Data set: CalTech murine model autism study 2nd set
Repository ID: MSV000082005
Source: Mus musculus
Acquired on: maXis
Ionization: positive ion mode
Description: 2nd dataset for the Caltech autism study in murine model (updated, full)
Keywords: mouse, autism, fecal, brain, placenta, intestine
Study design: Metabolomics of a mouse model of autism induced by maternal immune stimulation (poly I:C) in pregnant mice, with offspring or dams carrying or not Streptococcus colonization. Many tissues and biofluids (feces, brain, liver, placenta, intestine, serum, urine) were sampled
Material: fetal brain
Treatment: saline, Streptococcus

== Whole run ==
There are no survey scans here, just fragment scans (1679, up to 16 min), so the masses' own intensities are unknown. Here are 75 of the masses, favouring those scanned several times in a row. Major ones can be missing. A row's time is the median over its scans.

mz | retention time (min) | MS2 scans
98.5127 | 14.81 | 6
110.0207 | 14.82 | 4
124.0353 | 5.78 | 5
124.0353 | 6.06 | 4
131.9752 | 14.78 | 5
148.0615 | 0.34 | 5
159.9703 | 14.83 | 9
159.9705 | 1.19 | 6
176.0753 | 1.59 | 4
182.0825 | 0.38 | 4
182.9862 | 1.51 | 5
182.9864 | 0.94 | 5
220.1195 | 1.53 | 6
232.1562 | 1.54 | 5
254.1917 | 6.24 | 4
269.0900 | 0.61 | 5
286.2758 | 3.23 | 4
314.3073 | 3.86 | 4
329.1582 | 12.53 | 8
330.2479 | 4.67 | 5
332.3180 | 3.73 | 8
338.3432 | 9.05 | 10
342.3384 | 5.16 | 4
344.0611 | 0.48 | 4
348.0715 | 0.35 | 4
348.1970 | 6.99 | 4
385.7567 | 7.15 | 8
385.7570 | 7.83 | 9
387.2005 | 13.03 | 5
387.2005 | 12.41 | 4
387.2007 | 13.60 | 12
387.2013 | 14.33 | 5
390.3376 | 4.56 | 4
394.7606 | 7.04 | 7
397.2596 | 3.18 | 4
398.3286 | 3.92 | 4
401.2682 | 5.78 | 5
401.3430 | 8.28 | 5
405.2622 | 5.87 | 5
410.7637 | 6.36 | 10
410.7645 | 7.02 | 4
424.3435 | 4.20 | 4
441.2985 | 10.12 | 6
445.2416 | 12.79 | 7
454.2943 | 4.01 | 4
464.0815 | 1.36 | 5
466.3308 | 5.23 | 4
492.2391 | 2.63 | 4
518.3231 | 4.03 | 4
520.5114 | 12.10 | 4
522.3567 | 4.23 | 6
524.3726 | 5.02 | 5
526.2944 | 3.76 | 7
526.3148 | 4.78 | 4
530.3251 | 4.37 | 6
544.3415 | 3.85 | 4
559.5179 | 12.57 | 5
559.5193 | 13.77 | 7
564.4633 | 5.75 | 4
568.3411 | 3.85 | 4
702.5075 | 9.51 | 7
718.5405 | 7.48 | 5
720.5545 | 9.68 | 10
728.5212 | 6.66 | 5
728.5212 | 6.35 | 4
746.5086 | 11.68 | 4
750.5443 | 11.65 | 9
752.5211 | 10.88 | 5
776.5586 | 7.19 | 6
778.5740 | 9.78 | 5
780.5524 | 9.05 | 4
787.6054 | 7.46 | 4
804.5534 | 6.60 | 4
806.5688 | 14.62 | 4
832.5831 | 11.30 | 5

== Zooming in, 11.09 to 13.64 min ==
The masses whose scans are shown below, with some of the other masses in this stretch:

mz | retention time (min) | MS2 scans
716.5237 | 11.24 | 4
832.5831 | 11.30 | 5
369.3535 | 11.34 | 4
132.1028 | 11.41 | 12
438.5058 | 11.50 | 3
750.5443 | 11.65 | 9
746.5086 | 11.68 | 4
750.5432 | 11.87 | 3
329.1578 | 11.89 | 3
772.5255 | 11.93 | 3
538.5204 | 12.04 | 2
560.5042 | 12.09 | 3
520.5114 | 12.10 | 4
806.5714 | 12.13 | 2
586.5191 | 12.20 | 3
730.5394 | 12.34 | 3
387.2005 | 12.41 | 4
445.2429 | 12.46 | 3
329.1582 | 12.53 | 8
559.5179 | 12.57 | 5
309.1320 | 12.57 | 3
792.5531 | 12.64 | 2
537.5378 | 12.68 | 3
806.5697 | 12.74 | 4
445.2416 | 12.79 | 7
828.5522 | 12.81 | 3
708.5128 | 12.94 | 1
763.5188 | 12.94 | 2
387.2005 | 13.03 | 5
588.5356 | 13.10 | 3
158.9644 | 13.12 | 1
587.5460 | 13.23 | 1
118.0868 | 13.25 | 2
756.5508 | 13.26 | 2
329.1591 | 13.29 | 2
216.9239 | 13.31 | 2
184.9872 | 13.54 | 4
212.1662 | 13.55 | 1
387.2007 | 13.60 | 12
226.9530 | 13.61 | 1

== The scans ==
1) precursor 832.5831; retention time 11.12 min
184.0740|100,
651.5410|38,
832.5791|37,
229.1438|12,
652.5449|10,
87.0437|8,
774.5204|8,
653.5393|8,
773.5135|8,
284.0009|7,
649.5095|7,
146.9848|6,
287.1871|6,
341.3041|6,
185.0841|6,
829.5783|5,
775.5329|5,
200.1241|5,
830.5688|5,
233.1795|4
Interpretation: Ion C48H83NO8P+, likely [M+H]+ of C48H82NO8P; structure open. Estimated probability 0.75. Likely class: Glycerophospholipids.

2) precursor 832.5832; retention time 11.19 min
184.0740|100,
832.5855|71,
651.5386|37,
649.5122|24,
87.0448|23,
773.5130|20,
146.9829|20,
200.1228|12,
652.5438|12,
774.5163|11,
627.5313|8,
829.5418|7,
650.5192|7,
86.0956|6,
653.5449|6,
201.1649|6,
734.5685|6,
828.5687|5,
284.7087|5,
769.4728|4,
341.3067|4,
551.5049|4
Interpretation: Neutral losses: C3H9N to 773.5130. Tentative composition C46H84NNaO8P+. Estimated probability 0.61. Likely class: Glycerophospholipids.

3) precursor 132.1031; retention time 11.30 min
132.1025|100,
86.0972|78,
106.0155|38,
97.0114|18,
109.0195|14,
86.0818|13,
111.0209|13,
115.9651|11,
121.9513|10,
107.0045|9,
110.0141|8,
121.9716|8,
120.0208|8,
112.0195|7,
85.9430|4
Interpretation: Neutral losses: CH2O2 to 86.0972. Ion C6H14NO2+, likely [M+H]+ of C6H13NO2; structure open.

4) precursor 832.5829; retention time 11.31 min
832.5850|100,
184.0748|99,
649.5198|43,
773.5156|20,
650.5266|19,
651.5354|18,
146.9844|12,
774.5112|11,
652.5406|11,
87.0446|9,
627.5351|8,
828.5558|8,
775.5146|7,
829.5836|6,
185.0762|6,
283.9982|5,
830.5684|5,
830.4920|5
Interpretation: Neutral losses: C3H9N to 773.5156. Assigned ions: 774.5112 C42H74NNaO8P+, 773.5156 C43H75NaO8P+, 146.9844 C4H4O4P+. Tentative composition C46H84NNaO8P+. Estimated probability 0.61. Likely class: Glycerophospholipids.

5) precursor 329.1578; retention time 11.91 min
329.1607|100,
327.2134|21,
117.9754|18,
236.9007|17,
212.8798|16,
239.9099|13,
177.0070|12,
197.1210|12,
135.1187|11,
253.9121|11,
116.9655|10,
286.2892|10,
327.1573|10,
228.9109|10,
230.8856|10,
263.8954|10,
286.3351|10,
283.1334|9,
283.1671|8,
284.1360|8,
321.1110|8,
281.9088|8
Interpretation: Neutral losses: CH3NO to 284.1360. By mass alone: 135.1187 C10H15+.

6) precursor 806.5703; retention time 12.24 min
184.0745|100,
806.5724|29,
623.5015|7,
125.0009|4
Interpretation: Ion C46H81NO8P+, likely [M+H]+ of C46H80NO8P; structure open. Estimated probability 0.92. Likely class: Glycerophospholipids.

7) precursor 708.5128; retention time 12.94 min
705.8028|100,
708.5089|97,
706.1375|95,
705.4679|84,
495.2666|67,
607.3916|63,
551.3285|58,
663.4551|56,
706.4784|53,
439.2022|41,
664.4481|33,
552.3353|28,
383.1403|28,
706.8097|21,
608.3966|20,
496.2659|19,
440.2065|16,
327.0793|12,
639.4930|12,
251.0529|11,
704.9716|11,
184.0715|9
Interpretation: Neutral losses: C2H7N to 663.4551.

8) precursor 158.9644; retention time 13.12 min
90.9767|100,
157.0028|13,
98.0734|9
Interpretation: Reads as salt cluster ion. This scan alone may not settle the call. Estimated probability 0.95.

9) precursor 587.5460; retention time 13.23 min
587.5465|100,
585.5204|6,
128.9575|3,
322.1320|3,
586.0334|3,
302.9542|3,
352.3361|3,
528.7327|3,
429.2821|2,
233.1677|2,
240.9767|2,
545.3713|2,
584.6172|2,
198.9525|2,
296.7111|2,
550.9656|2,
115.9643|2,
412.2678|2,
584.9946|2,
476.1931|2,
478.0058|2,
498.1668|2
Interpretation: Tentative composition C36H72N2NaO2+. This ion alone may not settle the call.

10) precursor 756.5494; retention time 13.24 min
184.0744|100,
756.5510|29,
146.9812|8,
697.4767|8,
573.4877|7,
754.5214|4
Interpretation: Ion C42H79NO8P+, likely [M+H]+ of C42H78NO8P; structure open. Estimated probability 0.86. Likely class: Glycerophospholipids. This scan alone may not settle the call.

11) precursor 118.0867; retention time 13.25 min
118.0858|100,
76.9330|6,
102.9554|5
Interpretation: Tentative composition C5H12NO2+. This scan alone may not settle the call.

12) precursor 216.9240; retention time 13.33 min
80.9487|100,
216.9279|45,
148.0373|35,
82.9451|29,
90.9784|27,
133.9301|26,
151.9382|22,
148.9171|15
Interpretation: Likely salt cluster ion: C2O2ClF3Na3+. Estimated probability 0.97.

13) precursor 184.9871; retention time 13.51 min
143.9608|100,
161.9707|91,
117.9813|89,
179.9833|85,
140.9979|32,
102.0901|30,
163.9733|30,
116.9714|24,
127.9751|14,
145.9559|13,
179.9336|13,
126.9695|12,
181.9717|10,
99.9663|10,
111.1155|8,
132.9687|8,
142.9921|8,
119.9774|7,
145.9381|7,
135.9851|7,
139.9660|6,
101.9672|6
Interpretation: Reads as inorganic or metal-containing ion. Estimated probability 0.80.

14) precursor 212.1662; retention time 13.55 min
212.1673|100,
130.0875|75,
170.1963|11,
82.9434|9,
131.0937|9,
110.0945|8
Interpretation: Tentative composition C12H22NO2+. This scan alone may not settle the call. Estimated probability 0.75.

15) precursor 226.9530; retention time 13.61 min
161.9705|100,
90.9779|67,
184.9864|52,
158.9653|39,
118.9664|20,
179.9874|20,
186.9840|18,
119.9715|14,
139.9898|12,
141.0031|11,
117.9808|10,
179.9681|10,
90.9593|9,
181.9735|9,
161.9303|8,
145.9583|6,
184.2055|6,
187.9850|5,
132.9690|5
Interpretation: Reads as salt cluster ion. Estimated probability 0.80.

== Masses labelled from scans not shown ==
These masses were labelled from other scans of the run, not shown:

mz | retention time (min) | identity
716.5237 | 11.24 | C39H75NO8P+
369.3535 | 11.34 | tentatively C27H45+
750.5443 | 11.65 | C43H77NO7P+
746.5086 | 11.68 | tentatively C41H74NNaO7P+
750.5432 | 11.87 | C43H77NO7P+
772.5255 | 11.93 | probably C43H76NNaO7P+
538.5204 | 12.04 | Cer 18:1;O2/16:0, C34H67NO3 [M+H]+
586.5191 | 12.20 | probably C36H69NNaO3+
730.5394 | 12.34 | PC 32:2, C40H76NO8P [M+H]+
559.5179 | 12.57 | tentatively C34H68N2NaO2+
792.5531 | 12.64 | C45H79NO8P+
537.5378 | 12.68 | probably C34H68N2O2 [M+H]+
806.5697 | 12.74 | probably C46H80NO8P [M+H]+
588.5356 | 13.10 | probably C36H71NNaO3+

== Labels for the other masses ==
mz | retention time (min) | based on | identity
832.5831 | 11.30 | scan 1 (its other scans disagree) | probably C48H82NO8P [M+H]+
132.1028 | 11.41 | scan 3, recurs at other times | probably C6H13NO2 [M+H]+ (perhaps background, or a peak's tail)
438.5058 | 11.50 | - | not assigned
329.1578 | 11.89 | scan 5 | not assigned
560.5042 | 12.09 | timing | probably [M+Na]+ of the molecule that gives 538.5204 (Cer 18:1;O2/16:0)
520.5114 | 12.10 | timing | probably [M+H-H2O]+ of the molecule that gives 538.5204 (Cer 18:1;O2/16:0)
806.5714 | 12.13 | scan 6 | probably C46H80NO8P [M+H]+
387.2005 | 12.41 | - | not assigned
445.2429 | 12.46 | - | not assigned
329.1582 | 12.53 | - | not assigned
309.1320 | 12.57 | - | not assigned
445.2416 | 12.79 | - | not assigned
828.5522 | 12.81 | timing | probably [M+Na]+ of the molecule that gives 806.5697 (C46H80NO8P)
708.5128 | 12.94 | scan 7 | not assigned
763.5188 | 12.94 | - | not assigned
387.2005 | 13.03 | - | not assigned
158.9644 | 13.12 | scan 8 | probably a salt cluster ion
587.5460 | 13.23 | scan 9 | tentatively C36H72N2NaO2+
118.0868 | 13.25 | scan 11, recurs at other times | tentatively C5H12NO2+ (perhaps background, or a peak's tail)
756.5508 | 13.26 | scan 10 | probably C42H78NO8P [M+H]+
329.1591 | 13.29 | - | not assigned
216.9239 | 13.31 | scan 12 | probably a salt cluster ion
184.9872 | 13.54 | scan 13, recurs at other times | probably an inorganic or metal-containing ion (perhaps background, or a peak's tail)
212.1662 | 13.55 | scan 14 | tentatively C12H22NO2+
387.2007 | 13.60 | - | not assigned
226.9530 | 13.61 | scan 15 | probably a salt cluster ion

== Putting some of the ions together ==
- At 12.04 min, 3 masses probably come from one molecule, Cer 18:1;O2/16:0 (C34H67NO3): 538.5204 [M+H]+, 560.5042 [M+Na]+ and 520.5114 [M+H-H2O]+.
- At 12.74 min, 2 masses probably come from one molecule, C46H80NO8P: 806.5697 [M+H]+ and 828.5522 [M+Na]+.